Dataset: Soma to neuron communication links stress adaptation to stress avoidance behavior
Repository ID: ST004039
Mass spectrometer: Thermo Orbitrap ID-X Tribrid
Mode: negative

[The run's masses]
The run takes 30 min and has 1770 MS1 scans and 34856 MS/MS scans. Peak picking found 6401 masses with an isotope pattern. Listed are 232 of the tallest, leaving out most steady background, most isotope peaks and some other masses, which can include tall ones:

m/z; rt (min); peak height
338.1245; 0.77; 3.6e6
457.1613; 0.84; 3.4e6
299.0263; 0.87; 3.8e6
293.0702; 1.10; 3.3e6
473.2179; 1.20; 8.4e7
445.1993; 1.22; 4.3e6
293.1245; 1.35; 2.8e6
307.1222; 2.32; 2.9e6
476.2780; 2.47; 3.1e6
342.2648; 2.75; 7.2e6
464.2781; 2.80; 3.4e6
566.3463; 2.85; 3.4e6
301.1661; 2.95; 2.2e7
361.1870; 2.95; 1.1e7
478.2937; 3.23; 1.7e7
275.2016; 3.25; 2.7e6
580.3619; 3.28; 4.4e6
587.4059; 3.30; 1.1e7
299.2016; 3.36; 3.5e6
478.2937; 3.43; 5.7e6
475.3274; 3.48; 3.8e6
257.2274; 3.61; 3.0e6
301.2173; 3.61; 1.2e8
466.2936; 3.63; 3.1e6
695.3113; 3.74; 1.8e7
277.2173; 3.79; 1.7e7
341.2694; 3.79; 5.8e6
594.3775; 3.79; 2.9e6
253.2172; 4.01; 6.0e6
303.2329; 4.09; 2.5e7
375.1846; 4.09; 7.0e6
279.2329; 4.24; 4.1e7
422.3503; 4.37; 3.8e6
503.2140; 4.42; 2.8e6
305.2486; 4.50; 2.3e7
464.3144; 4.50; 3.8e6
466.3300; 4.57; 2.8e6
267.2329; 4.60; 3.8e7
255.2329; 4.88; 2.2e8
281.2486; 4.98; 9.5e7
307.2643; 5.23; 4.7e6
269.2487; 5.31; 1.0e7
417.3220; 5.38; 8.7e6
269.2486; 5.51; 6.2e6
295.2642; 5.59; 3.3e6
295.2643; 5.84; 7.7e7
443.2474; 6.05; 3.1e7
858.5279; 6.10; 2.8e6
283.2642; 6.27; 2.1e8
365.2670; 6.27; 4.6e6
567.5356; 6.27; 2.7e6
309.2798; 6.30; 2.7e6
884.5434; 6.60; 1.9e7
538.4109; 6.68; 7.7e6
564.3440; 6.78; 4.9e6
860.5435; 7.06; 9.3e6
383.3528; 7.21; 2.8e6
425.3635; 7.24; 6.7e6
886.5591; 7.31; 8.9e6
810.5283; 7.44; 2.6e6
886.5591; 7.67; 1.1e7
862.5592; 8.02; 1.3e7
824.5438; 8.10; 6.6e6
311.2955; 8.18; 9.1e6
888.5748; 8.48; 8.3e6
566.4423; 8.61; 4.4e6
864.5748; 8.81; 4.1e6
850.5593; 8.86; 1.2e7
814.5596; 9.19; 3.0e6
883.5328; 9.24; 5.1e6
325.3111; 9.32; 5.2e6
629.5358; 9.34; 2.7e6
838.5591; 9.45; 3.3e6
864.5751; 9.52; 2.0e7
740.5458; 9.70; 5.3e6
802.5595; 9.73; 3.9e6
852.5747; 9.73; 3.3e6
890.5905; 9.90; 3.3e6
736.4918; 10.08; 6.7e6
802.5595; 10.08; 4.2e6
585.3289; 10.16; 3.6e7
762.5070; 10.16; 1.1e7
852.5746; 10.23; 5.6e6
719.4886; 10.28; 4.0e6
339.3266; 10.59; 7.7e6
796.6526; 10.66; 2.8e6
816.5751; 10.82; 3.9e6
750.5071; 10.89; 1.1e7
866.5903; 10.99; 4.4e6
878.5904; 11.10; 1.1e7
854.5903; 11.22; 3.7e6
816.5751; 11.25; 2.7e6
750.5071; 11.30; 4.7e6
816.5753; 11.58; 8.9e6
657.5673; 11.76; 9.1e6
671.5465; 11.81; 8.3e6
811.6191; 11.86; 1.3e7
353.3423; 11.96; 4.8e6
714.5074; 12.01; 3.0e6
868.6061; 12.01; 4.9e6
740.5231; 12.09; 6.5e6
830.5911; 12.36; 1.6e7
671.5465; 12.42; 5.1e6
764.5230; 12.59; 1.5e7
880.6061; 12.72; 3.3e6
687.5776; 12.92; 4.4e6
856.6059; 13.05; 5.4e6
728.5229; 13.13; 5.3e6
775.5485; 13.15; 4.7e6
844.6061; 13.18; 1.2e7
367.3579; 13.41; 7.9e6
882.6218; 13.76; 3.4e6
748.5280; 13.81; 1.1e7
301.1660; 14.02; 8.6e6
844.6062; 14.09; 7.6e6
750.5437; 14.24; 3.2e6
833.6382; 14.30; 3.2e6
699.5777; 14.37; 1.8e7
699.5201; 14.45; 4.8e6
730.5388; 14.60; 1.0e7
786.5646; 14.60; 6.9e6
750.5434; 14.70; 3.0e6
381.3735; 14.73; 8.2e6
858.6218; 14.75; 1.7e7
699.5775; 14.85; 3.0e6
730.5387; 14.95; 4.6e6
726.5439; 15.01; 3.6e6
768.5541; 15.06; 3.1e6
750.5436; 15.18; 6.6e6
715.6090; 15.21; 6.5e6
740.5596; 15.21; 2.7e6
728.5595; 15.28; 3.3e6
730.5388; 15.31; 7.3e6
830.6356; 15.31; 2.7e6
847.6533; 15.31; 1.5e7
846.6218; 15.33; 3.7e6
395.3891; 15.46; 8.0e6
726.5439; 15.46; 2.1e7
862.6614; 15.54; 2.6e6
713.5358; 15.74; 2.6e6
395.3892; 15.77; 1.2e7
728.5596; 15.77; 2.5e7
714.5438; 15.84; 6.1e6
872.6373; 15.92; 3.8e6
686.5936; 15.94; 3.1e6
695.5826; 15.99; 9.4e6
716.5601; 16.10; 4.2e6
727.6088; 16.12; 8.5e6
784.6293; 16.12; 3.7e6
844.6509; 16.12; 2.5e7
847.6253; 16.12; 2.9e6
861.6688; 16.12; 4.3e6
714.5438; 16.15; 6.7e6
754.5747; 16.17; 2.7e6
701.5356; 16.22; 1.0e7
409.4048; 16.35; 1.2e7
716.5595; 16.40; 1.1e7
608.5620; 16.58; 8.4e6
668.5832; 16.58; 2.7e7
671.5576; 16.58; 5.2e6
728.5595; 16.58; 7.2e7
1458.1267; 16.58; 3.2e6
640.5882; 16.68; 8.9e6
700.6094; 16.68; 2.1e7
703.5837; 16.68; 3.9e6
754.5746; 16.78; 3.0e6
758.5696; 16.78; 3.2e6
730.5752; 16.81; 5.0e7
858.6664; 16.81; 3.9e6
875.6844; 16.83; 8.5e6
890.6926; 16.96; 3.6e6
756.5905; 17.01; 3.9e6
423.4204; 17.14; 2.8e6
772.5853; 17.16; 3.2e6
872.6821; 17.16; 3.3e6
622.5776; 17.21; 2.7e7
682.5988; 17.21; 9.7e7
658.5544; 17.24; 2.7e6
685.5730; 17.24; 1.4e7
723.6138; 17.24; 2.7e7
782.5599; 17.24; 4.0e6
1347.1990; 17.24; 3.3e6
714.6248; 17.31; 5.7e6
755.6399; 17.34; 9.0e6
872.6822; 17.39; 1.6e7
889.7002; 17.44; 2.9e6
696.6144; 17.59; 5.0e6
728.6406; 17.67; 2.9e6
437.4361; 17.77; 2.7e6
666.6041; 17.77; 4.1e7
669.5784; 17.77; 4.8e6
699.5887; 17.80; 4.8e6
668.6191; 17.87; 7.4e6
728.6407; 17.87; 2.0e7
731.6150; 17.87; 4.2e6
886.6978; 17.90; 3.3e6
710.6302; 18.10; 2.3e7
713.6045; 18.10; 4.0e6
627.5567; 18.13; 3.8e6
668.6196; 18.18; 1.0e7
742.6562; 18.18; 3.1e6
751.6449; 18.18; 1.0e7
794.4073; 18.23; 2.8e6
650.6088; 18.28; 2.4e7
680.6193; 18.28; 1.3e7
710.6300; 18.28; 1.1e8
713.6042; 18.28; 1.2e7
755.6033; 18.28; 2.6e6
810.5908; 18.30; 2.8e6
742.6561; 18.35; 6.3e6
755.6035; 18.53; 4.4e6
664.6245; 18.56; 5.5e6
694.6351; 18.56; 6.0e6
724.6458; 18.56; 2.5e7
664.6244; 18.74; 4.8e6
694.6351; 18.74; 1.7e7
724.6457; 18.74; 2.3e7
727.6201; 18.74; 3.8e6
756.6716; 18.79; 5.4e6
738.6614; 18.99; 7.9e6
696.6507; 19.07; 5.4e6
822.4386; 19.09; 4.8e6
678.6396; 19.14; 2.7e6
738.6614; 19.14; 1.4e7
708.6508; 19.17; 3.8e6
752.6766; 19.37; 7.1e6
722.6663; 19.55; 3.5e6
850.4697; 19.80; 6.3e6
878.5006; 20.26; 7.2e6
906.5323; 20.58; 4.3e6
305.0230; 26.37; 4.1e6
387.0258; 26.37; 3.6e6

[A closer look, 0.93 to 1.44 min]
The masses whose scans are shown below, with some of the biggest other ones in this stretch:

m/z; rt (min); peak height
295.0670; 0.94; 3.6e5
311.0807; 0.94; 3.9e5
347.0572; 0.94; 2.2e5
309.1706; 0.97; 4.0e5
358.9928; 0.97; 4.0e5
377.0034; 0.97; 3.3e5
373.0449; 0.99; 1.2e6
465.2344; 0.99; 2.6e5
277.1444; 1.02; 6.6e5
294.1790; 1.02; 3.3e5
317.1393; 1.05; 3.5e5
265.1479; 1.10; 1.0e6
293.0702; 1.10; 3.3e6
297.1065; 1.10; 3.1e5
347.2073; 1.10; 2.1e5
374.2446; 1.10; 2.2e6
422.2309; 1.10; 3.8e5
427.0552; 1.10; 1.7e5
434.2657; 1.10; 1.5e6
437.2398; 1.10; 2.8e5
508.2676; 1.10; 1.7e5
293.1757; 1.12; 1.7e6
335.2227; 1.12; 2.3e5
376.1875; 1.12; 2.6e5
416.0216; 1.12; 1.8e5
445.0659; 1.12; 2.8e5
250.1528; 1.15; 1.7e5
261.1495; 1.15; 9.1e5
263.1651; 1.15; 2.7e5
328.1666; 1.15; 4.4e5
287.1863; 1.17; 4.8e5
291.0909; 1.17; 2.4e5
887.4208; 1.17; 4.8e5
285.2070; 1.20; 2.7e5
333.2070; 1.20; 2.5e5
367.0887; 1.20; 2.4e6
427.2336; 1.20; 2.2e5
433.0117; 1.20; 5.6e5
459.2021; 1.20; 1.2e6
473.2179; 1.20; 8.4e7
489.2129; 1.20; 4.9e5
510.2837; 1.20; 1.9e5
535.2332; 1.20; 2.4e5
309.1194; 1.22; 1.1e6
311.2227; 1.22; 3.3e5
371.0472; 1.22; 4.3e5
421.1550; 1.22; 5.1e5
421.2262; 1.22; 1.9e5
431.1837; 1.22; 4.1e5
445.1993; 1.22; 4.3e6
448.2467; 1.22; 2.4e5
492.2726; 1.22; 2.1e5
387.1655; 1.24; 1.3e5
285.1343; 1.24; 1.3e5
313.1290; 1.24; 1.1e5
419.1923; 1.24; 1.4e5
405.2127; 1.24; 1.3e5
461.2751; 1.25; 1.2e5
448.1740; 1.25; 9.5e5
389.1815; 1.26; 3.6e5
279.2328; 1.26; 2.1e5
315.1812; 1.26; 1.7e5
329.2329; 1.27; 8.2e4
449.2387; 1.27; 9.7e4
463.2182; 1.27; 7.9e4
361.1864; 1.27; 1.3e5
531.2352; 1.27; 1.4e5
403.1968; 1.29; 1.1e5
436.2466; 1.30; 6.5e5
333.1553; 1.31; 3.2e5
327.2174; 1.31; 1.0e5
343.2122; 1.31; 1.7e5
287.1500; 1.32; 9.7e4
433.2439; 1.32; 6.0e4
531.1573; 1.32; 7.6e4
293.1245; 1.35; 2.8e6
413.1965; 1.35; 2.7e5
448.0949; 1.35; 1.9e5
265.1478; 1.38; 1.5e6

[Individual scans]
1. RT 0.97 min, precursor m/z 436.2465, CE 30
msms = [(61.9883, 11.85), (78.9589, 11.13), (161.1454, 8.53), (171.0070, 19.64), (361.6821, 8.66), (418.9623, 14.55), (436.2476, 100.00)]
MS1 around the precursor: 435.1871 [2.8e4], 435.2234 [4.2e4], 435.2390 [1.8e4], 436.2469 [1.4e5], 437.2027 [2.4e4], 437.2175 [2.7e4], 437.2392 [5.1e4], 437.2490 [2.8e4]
Ion formula probably C20H39NO7P-. A better scan would help confirm this.
Peaks:
  78.9589 O3P-
  171.0070 C3H8O6P-
  436.2476 precursor

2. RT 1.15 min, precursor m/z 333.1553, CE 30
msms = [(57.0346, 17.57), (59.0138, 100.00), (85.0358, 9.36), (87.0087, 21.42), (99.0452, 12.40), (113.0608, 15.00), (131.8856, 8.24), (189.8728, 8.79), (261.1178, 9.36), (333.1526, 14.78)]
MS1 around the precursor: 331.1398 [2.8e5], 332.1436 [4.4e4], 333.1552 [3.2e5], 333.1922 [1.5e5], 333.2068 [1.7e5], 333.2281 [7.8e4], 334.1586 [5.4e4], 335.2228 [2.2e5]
The ion is C15H25O8-. A better scan would help confirm this. The spectrum may be mixed.
Peaks:
  57.0346 C3H5O-
  59.0138 C2H3O2-
  87.0087 C3H3O3-
  99.0452 C5H7O2-
  113.0608 C6H9O2-
  333.1526 precursor

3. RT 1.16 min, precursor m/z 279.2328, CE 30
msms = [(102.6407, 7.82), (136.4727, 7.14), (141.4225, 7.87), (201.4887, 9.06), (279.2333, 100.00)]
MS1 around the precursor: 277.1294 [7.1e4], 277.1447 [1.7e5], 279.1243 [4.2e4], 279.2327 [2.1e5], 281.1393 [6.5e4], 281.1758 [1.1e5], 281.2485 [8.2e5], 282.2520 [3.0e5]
Ion formula probably C18H31O2-. A better scan would help confirm this.

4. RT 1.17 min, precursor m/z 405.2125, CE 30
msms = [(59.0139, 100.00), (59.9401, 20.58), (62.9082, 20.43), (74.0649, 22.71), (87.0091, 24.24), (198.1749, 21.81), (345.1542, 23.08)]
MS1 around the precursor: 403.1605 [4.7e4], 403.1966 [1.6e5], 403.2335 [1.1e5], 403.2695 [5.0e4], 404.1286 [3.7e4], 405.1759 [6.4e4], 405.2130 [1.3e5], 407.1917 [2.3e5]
The ion is C19H33O9-. A better scan would help confirm this.
Peaks:
  59.0139 C2H3O2-
  87.0091 C3H3O3-

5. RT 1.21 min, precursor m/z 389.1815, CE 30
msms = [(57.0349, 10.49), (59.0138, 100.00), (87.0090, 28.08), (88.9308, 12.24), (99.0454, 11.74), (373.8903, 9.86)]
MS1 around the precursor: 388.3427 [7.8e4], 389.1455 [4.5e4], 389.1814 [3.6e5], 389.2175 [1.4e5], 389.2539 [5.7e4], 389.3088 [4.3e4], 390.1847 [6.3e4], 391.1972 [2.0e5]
The ion is C18H29O9-.
Peaks:
  57.0349 C3H5O-
  59.0138 C2H3O2-
  87.0090 C3H3O3-
  99.0454 C5H7O2-

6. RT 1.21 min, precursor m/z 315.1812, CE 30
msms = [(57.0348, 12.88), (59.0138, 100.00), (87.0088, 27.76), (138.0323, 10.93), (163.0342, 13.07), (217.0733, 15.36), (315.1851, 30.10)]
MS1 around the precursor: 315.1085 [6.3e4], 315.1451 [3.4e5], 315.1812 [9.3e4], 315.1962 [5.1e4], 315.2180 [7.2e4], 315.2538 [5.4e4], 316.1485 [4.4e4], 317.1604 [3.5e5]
The ion is C16H27O6-. A better scan would help confirm this. The spectrum may be mixed.
Peaks:
  57.0348 C3H5O-
  59.0138 C2H3O2-
  87.0088 C3H3O3-
  138.0323 C7H6O3-•

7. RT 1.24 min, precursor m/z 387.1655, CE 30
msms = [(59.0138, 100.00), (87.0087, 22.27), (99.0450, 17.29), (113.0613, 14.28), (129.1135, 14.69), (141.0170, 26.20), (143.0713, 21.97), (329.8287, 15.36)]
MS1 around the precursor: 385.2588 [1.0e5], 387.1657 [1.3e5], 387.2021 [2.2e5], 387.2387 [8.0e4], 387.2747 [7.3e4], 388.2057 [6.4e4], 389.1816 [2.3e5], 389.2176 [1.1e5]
Ion formula probably C18H27O9-. The spectrum may be mixed.
Peaks:
  59.0138 C2H3O2-
  87.0087 C3H3O3-
  99.0450 C5H7O2-
  113.0613 C6H9O2-
  143.0713 C7H11O3-

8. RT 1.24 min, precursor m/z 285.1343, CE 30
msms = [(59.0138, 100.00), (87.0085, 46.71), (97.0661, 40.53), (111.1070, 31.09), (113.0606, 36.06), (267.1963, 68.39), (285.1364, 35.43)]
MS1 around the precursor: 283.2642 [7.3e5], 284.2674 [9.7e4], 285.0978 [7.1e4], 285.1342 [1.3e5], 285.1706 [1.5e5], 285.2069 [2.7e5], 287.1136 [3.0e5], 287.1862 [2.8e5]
Ion formula probably C14H21O6-. The spectrum may be mixed.
Peaks:
  59.0138 C2H3O2-
  87.0085 C3H3O3-
  97.0661 C6H9O-
  113.0606 C6H9O2-
  285.1364 precursor

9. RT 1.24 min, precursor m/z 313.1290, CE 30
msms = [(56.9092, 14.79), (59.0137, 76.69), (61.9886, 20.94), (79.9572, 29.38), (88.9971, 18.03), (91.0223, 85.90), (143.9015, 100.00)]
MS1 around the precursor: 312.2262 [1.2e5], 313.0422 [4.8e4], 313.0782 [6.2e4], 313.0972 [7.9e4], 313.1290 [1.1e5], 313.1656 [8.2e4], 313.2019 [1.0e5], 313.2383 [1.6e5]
Ion formula probably C15H21O7-. A better scan would help confirm this. The spectrum may be mixed.

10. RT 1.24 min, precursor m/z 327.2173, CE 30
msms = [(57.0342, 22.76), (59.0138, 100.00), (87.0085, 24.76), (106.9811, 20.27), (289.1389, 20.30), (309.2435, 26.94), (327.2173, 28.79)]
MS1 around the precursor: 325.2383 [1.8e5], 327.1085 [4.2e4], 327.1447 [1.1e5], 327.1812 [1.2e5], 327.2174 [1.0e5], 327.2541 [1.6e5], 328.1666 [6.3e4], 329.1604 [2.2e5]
The ion is C18H31O5-. A better scan would help confirm this. The spectrum may be mixed.
Peaks:
  57.0342 C3H5O-
  59.0138 C2H3O2-
  87.0085 C3H3O3-
  327.2173 precursor

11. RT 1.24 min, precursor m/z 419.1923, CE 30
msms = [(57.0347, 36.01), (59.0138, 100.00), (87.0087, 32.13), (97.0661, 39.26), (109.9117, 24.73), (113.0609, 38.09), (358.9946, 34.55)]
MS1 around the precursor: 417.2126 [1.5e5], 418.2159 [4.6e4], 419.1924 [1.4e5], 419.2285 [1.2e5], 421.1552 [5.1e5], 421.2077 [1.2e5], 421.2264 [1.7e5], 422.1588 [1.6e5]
The ion is C19H31O10-.
Peaks:
  57.0347 C3H5O-
  59.0138 C2H3O2-
  87.0087 C3H3O3-
  97.0661 C6H9O-
  113.0609 C6H9O2-

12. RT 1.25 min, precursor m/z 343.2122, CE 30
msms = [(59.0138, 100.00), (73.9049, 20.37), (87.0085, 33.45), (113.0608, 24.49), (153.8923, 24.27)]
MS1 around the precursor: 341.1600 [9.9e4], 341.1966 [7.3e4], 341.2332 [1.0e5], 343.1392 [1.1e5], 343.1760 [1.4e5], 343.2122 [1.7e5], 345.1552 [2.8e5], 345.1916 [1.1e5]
The ion is C18H31O6-.
Peaks:
  59.0138 C2H3O2-
  87.0085 C3H3O3-
  113.0608 C6H9O2-

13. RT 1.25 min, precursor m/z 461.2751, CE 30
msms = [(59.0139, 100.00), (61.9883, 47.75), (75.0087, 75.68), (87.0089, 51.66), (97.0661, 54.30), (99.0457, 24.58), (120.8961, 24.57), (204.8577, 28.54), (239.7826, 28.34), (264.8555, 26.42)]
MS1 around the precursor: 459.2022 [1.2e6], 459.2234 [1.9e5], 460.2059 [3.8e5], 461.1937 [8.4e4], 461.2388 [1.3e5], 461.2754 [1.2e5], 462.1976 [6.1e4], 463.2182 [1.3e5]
Tentative formulas, best first: C23H41O9-, score 0.69. If C23H41O9-: fragment formulas: 99.0457 C5H7O2-, 97.0661 C6H9O-, 87.0089 C3H3O3-, 75.0087 C2H3O3-, 59.0139 C2H3O2-. The spectrum may be mixed.

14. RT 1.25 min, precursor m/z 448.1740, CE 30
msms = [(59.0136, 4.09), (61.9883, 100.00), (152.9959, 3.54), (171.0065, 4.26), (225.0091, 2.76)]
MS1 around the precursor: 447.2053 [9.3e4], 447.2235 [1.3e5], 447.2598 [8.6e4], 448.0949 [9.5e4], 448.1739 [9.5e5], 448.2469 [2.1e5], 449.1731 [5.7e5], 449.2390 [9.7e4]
Not annotated.

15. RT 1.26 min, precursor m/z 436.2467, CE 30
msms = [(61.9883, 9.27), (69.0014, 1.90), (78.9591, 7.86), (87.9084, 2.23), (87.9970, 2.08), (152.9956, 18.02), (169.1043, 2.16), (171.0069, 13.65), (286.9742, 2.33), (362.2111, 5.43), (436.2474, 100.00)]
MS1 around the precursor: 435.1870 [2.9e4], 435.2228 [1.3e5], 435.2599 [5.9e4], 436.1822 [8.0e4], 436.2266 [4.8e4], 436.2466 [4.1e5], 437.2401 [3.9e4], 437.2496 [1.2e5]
Ion formula probably C20H39NO7P-.
Peaks:
  78.9591 O3P-
  152.9956 C3H6O5P-
  171.0069 C3H8O6P-
  362.2111 C17H33NO5P-
  436.2474 precursor

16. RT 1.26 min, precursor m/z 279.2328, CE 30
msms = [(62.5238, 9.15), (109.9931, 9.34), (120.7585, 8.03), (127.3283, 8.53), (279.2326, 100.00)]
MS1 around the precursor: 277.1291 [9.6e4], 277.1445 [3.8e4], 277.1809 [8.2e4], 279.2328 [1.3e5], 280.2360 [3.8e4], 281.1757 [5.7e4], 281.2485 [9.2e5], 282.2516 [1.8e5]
Ion formula probably C18H31O2-. A better scan would help confirm this.

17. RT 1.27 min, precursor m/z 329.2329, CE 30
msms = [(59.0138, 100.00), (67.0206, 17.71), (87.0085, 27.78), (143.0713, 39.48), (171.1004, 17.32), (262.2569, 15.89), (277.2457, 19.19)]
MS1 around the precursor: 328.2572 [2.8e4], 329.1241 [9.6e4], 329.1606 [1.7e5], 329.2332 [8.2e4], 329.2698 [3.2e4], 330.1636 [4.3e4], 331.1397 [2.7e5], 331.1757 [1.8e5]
Ion formula probably C18H33O5-. The spectrum may be mixed.
Peaks:
  59.0138 C2H3O2-
  87.0085 C3H3O3-
  143.0713 C7H11O3-

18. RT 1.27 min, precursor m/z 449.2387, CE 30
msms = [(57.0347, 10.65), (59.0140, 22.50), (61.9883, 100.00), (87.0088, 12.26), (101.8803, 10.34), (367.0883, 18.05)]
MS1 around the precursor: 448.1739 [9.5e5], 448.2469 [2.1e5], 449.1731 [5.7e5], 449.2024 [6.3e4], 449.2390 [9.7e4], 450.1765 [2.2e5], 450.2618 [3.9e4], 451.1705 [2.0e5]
Ion formula probably C21H37O10-. This ion alone may not settle the call. Much of the strong signal is not assigned to this ion. The spectrum may be mixed.

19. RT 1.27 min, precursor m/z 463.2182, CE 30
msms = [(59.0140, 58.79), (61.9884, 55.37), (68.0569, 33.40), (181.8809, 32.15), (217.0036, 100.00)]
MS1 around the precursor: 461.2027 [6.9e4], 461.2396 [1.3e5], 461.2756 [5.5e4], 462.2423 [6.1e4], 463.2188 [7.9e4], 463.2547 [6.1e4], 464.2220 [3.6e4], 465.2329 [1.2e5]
Ion formula probably C21H35O11-. This ion alone may not settle the call. Much of the strong signal is not assigned to this ion.

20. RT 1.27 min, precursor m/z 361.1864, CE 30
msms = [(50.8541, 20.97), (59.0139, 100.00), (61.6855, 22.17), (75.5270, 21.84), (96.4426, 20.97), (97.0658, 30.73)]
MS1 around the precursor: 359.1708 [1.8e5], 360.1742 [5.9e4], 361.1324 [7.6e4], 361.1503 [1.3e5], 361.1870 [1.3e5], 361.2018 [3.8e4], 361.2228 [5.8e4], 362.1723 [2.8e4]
The ion is C17H29O8-. A better scan would help confirm this. The spectrum may be mixed.
Peaks:
  59.0139 C2H3O2-
  97.0658 C6H9O-

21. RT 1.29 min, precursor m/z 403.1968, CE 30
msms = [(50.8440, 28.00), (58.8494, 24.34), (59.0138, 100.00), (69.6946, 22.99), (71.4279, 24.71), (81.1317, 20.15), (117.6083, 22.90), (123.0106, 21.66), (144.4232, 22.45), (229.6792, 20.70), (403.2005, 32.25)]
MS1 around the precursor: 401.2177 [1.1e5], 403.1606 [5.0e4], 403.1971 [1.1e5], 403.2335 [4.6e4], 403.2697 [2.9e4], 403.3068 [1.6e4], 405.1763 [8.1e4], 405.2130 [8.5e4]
The ion is C19H31O9-. A better scan would help confirm this. Much of the strong signal is not assigned to this ion. The spectrum may be mixed.

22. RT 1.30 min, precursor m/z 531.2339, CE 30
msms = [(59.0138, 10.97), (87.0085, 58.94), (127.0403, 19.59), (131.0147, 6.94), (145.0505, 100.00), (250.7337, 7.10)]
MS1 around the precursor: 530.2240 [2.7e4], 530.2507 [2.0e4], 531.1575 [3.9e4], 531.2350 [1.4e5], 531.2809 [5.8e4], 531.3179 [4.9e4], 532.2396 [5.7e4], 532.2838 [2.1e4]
Unknown. The spectrum may be mixed.

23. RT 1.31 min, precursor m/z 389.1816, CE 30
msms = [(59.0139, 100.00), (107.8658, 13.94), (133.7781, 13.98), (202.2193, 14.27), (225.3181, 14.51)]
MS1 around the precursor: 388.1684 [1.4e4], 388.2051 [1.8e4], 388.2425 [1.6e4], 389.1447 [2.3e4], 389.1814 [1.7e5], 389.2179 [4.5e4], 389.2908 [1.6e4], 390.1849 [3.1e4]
Ion formula probably C18H29O9-.
Peaks:
  59.0139 C2H3O2-

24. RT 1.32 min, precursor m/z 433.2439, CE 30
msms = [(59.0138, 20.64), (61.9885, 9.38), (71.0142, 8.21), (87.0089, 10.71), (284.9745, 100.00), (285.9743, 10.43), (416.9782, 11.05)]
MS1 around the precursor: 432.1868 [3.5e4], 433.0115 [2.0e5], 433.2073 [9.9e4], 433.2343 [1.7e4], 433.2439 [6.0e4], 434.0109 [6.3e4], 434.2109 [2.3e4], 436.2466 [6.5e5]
Ion formula probably C21H37O9-. This ion alone may not settle the call. Much of the strong signal is not assigned to this ion. The spectrum may be mixed.

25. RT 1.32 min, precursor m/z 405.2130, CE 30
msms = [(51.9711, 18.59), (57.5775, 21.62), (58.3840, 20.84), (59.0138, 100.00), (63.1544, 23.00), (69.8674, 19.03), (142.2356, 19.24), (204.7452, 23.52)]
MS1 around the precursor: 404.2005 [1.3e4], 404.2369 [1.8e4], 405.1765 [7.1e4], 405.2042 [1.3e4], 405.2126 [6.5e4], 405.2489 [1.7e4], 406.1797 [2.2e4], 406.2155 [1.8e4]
Ion formula probably C19H33O9-. A better scan would help confirm this. Much of the strong signal is not assigned to this ion. The spectrum may be mixed.

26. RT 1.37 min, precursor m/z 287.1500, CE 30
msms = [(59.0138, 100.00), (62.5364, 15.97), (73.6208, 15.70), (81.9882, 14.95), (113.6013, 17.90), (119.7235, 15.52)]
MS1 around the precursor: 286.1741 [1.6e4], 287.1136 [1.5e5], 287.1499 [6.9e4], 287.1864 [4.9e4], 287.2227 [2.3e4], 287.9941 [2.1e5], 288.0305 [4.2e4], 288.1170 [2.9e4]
Ion C14H23O6-, likely [M-H]- of C14H24O6; structure open. A better scan would help confirm this. The spectrum may be mixed.
Peaks:
  59.0138 C2H3O2-

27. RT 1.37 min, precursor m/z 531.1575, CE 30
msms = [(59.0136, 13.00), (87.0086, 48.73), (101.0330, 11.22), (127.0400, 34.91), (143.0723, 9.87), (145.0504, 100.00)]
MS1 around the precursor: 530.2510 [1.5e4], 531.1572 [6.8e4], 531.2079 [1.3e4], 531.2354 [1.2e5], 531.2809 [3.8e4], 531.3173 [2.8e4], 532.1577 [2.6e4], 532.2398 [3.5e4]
Unknown. The spectrum may be mixed.

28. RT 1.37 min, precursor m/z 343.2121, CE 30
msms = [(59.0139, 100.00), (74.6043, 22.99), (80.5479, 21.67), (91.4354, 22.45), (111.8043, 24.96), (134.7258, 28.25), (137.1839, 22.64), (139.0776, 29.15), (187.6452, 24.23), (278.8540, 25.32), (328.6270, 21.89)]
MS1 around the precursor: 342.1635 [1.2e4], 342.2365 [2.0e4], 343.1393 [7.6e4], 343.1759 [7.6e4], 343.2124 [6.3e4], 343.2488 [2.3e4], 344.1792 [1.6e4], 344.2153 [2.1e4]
Ion formula probably C18H31O6-. Much of the strong signal is not assigned to this ion. The spectrum may be mixed.

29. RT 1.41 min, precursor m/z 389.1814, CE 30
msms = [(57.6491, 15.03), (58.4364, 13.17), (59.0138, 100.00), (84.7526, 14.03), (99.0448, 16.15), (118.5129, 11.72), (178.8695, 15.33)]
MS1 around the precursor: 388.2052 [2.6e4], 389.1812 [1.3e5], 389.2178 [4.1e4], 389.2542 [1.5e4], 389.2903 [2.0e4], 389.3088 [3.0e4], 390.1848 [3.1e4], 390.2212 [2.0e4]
The ion is C18H29O9-.
Peaks:
  59.0138 C2H3O2-
  99.0448 C5H7O2-

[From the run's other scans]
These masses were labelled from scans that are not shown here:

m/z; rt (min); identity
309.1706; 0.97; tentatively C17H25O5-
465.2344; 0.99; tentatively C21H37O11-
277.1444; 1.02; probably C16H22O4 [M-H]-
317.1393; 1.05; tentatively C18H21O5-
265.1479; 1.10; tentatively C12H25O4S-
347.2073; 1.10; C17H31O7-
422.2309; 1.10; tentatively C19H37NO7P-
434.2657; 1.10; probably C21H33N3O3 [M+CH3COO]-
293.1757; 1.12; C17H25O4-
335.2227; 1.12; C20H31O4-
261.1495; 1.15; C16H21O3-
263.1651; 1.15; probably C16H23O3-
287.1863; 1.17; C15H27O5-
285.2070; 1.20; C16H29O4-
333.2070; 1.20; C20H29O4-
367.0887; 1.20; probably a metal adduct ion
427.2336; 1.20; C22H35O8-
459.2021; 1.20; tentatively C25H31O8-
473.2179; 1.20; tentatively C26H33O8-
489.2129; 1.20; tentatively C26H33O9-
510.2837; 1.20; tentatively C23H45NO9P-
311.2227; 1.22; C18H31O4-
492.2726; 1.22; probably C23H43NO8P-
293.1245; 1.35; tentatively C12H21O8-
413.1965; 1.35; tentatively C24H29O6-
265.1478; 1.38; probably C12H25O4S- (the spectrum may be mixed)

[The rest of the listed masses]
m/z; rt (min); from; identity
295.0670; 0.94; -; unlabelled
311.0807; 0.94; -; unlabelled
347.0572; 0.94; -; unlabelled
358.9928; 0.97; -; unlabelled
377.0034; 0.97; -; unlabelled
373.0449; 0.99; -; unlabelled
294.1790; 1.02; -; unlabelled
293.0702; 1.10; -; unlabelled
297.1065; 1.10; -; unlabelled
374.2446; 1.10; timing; probably [M-H]- of the molecule that gives 434.2657 (C21H33N3O3)
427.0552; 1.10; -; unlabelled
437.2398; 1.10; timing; probably [M+NO3]- of the molecule that gives 434.2657 (C21H33N3O3)
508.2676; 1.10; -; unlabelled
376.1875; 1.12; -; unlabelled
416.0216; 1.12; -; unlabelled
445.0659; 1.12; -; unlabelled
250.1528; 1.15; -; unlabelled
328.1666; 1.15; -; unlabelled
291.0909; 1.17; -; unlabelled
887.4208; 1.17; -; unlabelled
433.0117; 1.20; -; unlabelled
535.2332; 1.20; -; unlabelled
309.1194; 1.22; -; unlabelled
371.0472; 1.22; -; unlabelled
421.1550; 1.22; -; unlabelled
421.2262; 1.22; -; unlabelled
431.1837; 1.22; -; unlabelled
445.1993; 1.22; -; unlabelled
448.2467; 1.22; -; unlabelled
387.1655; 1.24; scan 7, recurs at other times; tentatively C18H27O9- (the spectrum may be mixed) (perhaps background, or a peak's tail)
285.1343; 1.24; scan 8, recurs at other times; tentatively C14H21O6- (the spectrum may be mixed) (perhaps background, or a peak's tail)
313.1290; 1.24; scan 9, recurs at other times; tentatively C15H21O7- (the spectrum may be mixed) (perhaps background, or a peak's tail)
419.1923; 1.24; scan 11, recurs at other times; C19H31O10- (perhaps background, or a peak's tail)
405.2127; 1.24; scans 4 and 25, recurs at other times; probably C19H33O9- (perhaps background, or a peak's tail)
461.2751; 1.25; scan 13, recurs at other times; unlabelled (perhaps background, or a peak's tail)
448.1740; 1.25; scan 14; unlabelled
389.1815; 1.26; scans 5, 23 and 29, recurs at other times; C18H29O9- (perhaps background, or a peak's tail)
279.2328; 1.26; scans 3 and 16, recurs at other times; tentatively C18H31O2- (perhaps background, or a peak's tail)
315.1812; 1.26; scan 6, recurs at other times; probably C16H27O6- (the spectrum may be mixed) (perhaps background, or a peak's tail)
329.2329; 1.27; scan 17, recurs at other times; tentatively C18H33O5- (the spectrum may be mixed) (perhaps background, or a peak's tail)
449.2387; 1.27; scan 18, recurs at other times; tentatively C21H37O10- (the spectrum may be mixed) (perhaps background, or a peak's tail)
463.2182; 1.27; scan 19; tentatively C21H35O11- (the spectrum may be mixed)
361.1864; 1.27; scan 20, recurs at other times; probably C17H29O8- (the spectrum may be mixed) (perhaps background, or a peak's tail)
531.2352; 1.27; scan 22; unlabelled
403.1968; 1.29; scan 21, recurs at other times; probably C19H31O9- (the spectrum may be mixed) (perhaps background, or a peak's tail)
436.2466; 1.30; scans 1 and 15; tentatively C20H39NO7P-
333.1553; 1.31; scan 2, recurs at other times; probably C15H25O8- (the spectrum may be mixed) (perhaps background, or a peak's tail)
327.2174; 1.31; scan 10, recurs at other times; probably C18H31O5- (the spectrum may be mixed) (perhaps background, or a peak's tail)
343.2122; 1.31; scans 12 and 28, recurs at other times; C18H31O6- (perhaps background, or a peak's tail)
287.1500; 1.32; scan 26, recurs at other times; probably C14H24O6 [M-H]- (the spectrum may be mixed) (perhaps background, or a peak's tail)
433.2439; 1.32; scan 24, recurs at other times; tentatively C21H37O9- (the spectrum may be mixed) (perhaps background, or a peak's tail)
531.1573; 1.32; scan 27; unlabelled
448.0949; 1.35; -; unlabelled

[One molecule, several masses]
- At 1.10 min, 3 masses probably come from one molecule, C21H33N3O3: 434.2657 [M+CH3COO]-, 374.2446 [M-H]- and 437.2398 [M+NO3]-.